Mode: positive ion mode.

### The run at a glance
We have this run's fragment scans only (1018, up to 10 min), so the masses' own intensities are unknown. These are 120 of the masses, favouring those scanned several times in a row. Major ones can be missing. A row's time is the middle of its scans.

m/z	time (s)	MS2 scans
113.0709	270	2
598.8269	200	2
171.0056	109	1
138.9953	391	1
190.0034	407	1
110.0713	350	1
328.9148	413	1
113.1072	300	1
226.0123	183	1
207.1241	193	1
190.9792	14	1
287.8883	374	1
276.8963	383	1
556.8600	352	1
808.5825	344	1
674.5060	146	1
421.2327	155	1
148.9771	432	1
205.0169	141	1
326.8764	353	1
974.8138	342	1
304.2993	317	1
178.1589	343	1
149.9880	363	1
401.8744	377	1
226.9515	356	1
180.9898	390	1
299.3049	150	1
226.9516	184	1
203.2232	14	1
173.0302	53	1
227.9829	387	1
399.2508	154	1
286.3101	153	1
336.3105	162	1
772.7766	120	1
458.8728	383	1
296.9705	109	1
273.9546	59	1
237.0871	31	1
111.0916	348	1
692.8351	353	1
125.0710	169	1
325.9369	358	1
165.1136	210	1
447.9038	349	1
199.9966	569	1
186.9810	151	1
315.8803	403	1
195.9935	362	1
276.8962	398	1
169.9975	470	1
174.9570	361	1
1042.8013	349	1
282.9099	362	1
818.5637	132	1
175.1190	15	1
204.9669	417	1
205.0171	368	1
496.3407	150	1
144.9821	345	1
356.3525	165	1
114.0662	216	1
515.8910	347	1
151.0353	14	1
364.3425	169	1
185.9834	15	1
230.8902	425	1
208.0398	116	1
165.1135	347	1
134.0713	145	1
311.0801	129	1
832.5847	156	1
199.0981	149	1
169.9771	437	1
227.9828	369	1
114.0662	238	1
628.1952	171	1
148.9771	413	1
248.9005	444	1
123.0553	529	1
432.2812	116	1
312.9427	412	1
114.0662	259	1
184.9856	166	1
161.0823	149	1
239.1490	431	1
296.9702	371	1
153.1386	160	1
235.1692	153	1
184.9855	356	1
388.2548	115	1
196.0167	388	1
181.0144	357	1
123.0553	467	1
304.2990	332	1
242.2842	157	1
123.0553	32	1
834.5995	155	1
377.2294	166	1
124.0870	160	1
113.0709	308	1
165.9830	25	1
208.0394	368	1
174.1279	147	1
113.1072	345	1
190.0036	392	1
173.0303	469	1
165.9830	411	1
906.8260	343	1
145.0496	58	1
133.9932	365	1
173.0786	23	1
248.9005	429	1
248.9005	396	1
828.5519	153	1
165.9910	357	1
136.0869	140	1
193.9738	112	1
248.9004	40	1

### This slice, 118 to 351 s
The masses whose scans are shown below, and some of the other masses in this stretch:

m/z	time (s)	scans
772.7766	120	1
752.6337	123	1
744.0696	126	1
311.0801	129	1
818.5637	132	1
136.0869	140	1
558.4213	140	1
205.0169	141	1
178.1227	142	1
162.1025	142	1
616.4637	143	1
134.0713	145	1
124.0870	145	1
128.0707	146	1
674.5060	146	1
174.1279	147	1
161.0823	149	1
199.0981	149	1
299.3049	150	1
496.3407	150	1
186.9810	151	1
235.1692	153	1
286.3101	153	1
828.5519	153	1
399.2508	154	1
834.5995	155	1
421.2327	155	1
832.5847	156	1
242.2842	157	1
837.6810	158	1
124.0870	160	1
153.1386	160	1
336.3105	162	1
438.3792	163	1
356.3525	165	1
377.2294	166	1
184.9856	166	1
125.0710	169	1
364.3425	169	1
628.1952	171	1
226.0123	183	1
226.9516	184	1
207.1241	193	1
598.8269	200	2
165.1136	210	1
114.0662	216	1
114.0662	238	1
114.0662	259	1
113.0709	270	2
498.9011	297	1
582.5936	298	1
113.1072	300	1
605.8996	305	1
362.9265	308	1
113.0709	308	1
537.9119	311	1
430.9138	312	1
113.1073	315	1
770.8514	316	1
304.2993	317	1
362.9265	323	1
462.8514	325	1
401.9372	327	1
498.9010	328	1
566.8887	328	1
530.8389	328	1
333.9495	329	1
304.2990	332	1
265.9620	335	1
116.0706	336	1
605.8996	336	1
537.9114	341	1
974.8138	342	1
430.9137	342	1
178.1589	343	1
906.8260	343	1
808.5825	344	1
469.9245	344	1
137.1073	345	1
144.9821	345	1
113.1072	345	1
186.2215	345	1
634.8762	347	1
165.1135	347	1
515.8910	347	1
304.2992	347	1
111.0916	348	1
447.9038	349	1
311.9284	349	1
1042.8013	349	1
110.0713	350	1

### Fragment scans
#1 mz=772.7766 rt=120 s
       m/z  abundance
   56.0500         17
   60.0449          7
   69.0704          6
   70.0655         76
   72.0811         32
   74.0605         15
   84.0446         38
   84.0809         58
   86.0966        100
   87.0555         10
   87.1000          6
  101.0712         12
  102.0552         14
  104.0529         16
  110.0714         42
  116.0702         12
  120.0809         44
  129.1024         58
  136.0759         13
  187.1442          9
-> Unknown.

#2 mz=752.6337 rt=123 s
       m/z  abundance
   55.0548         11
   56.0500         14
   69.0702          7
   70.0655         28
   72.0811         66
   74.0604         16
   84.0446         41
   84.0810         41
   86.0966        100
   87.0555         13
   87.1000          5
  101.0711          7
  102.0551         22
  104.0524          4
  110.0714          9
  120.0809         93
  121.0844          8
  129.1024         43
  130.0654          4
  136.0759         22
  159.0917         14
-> Unknown.

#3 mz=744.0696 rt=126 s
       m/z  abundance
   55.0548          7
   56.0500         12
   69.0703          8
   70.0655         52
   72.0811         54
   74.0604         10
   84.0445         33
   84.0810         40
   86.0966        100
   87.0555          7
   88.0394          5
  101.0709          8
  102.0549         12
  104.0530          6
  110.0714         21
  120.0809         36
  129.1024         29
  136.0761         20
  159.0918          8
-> Unassigned.

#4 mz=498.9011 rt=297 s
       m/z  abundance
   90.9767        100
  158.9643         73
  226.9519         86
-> Reads as salt cluster ion.

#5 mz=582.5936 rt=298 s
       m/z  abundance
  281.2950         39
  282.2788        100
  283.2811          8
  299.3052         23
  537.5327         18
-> [M+NH4]+ of C36H72N2O2; a weak lead is N-[2-(hexadecanoylamino)ethyl]octadecanamide, CCCCCCCCCCCCCCCCCC(=O)NCCNC(=O)CCCCCCCCCCCCCCC or something close to it.
Peak formulas, by exact mass: 299.3052 C18H39N2O+ | 282.2788 C18H36NO+ | 281.2950 C18H37N2+

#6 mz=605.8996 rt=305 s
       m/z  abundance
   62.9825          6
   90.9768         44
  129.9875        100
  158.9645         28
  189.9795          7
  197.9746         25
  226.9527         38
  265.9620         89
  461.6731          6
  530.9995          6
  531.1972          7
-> Reads as inorganic or metal-containing ion.

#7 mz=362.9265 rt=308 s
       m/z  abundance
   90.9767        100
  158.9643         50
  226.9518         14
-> Reads as salt cluster ion.

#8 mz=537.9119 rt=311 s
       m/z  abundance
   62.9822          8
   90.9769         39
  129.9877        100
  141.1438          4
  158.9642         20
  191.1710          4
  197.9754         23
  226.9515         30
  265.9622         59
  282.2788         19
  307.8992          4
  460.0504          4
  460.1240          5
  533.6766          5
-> Reads as inorganic or metal-containing ion.

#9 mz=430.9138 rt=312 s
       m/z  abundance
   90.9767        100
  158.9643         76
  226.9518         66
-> Reads as salt cluster ion.

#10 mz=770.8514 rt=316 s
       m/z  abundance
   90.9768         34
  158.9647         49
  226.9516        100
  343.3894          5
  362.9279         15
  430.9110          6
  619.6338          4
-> Reads as salt cluster ion. This scan alone may not settle the call.

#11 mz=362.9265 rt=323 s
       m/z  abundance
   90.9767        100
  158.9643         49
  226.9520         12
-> Reads as salt cluster ion.

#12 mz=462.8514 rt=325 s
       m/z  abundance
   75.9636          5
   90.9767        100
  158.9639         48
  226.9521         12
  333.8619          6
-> Reads as salt cluster ion (C4H8O10Cl2Na6K+).

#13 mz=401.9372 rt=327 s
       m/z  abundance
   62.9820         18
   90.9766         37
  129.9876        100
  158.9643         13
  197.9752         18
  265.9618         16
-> Reads as inorganic or metal-containing ion.

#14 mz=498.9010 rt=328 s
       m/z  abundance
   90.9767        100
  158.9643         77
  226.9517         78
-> Reads as salt cluster ion.

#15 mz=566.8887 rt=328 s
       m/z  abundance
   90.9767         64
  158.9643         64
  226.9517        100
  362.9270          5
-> Reads as salt cluster ion.

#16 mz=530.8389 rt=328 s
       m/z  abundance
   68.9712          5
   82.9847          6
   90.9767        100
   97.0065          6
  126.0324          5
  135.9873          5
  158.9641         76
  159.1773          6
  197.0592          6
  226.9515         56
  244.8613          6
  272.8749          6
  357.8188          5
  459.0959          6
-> Reads as salt cluster ion (C5H9O12Cl2Na7K+).

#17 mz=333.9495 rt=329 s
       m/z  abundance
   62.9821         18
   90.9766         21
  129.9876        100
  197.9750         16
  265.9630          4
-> Reads as inorganic or metal-containing ion.

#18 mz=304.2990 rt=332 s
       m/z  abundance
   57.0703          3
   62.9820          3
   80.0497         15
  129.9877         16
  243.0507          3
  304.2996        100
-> Best ion formula, uncertain: C21H38N+.

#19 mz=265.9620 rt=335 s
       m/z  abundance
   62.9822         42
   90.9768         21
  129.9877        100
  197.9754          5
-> Reads as inorganic or metal-containing ion.

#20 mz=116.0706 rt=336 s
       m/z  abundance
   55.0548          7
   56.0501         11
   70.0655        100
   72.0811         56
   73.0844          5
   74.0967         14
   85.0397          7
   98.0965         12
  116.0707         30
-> Ion C5H10NO2+, likely [M+H]+ of C5H9NO2; structure open.
Peak formulas, by exact mass: 116.0707 C5H10NO2+ precursor | 72.0811 C4H10N+ (loss of CO2) | 70.0655 C4H8N+ (loss of CH2O2) | 56.0501 C3H6N+ (loss of C2H4O2) | 55.0548 C4H7+ (loss of CH3NO2)

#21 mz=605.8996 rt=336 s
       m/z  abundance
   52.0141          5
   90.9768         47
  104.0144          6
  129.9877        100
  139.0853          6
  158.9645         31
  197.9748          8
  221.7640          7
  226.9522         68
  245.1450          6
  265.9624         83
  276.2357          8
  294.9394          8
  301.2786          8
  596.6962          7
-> Reads as inorganic or metal-containing ion.

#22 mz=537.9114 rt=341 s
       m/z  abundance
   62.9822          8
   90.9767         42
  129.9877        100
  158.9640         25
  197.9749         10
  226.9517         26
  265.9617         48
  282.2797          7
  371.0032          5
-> Reads as inorganic or metal-containing ion.

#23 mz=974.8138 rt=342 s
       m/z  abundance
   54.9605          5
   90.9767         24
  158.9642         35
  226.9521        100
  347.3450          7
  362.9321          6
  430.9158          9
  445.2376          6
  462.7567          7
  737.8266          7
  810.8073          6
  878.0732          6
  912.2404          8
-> Reads as salt cluster ion.

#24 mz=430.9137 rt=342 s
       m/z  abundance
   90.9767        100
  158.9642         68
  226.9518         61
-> Reads as salt cluster ion.

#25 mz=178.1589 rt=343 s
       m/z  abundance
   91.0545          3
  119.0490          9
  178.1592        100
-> Best ion formula, uncertain: C12H20N+.

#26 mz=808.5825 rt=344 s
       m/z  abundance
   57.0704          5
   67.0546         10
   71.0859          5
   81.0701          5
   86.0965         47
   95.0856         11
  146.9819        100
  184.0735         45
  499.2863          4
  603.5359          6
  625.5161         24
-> Ion C44H84NNaO8P+, likely [M+Na]+ of C44H84NO8P; structure open. Class: Glycerophospholipids.
Peak formulas, by exact mass: 603.5359 C39H71O4+ | 146.9819 C2H5NaO4P+ | 95.0856 C7H11+ | 86.0965 C5H12N+ | 81.0701 C6H9+ | 71.0859 C5H11+ | 67.0546 C5H7+ | 57.0704 C4H9+

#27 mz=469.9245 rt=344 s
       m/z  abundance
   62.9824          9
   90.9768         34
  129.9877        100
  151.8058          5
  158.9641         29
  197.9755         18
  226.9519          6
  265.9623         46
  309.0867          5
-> Reads as inorganic or metal-containing ion.

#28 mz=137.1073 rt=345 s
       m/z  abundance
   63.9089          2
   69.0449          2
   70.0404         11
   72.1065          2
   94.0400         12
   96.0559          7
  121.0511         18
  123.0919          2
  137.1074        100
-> Best ion formula, uncertain: C8H13N2+.

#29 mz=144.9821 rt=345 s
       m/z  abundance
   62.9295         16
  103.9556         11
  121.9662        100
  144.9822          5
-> Reads as inorganic or metal-containing ion.

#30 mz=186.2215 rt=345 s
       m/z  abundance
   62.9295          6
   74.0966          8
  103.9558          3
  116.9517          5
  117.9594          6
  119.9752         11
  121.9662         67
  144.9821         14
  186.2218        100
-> Best ion formula, uncertain: C12H28N+.

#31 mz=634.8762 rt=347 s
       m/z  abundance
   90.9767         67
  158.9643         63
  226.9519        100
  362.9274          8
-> Reads as salt cluster ion.

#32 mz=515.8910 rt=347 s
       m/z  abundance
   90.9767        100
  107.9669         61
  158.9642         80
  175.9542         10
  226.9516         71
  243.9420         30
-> Reads as inorganic or metal-containing ion.

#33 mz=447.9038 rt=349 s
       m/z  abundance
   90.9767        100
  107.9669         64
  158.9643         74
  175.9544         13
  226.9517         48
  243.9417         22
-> Reads as inorganic or metal-containing ion.

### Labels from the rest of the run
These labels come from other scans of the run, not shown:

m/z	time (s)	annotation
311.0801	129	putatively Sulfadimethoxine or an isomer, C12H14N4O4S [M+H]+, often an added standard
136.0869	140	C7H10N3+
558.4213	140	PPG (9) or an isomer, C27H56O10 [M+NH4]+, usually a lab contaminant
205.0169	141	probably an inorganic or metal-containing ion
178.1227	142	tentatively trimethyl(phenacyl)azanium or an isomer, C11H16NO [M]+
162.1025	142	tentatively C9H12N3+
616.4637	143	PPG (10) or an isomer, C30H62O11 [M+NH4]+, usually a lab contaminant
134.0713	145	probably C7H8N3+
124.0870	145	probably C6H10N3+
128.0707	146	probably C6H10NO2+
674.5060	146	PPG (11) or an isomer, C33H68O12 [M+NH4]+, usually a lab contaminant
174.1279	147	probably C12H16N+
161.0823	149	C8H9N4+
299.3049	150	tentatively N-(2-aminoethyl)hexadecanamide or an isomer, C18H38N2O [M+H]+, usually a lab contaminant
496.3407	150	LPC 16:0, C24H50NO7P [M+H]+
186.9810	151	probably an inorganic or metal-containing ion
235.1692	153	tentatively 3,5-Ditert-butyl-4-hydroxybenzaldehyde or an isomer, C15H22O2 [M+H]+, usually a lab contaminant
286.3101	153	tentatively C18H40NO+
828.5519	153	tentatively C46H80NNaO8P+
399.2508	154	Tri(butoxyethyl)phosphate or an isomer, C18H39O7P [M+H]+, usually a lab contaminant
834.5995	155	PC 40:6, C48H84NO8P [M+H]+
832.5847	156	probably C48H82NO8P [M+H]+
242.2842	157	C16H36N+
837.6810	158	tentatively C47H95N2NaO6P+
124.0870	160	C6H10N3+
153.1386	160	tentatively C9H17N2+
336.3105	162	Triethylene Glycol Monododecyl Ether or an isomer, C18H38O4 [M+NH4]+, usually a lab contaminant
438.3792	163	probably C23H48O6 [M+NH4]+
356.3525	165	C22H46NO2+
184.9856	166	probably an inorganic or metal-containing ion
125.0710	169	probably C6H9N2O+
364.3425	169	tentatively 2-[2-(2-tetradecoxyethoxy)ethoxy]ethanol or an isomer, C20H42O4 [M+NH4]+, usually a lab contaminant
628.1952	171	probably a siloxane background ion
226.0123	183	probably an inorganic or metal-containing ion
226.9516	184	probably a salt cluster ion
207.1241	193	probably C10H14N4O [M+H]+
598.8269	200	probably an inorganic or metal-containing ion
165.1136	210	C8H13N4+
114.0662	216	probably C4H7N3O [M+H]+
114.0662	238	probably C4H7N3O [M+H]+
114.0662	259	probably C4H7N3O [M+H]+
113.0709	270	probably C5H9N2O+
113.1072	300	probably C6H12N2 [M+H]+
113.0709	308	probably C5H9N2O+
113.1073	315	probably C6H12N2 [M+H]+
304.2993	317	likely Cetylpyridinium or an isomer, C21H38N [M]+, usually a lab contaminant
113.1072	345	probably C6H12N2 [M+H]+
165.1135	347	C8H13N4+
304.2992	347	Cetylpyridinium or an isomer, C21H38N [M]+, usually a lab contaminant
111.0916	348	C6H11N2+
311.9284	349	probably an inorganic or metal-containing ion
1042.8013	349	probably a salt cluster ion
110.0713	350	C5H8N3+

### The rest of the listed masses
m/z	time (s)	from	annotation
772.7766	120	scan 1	not assigned
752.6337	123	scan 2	not assigned
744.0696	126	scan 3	not assigned
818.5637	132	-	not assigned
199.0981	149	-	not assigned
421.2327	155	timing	probably [M+Na]+ of the molecule that gives 399.2508 (Tri(butoxyethyl)phosphate or an isomer), usually a lab contaminant
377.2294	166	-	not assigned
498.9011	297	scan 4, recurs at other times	probably a salt cluster ion (perhaps background, or a peak's tail)
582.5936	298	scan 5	tentatively N-[2-(hexadecanoylamino)ethyl]octadecanamide or an isomer, C36H72N2O2 [M+NH4]+, usually a lab contaminant
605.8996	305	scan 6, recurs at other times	probably an inorganic or metal-containing ion (perhaps background, or a peak's tail)
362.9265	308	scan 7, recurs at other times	probably a salt cluster ion (perhaps background, or a peak's tail)
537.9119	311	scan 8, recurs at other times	probably an inorganic or metal-containing ion (perhaps background, or a peak's tail)
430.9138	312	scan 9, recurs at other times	probably a salt cluster ion (perhaps background, or a peak's tail)
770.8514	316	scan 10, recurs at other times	probably a salt cluster ion (perhaps background, or a peak's tail)
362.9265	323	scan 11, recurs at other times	probably a salt cluster ion (perhaps background, or a peak's tail)
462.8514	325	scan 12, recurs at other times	probably a salt cluster ion (perhaps background, or a peak's tail)
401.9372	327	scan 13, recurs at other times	probably an inorganic or metal-containing ion (perhaps background, or a peak's tail)
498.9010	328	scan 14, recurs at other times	probably a salt cluster ion (perhaps background, or a peak's tail)
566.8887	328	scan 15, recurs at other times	probably a salt cluster ion (perhaps background, or a peak's tail)
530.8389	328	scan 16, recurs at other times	probably a salt cluster ion (perhaps background, or a peak's tail)
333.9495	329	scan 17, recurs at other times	probably an inorganic or metal-containing ion (perhaps background, or a peak's tail)
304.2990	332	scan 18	tentatively C21H38N+
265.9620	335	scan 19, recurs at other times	probably an inorganic or metal-containing ion (perhaps background, or a peak's tail)
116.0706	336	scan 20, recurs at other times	probably C5H9NO2 [M+H]+ (perhaps background, or a peak's tail)
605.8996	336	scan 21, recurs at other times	probably an inorganic or metal-containing ion (perhaps background, or a peak's tail)
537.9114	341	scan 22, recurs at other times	probably an inorganic or metal-containing ion (perhaps background, or a peak's tail)
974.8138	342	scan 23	probably a salt cluster ion
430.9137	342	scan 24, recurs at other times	probably a salt cluster ion (perhaps background, or a peak's tail)
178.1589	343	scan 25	tentatively C12H20N+
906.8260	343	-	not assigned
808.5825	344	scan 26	probably C44H84NO8P [M+Na]+
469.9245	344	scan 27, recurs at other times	probably an inorganic or metal-containing ion (perhaps background, or a peak's tail)
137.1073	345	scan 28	tentatively C8H13N2+
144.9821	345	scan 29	probably an inorganic or metal-containing ion
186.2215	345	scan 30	tentatively C12H28N+
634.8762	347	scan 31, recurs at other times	probably a salt cluster ion (perhaps background, or a peak's tail)
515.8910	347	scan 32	probably an inorganic or metal-containing ion
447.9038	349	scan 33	probably an inorganic or metal-containing ion

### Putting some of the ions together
- At 154 s, 2 masses probably come from one molecule, Tri(butoxyethyl)phosphate or an isomer (C18H39O7P), usually a lab contaminant: 399.2508 [M+H]+ and 421.2327 [M+Na]+.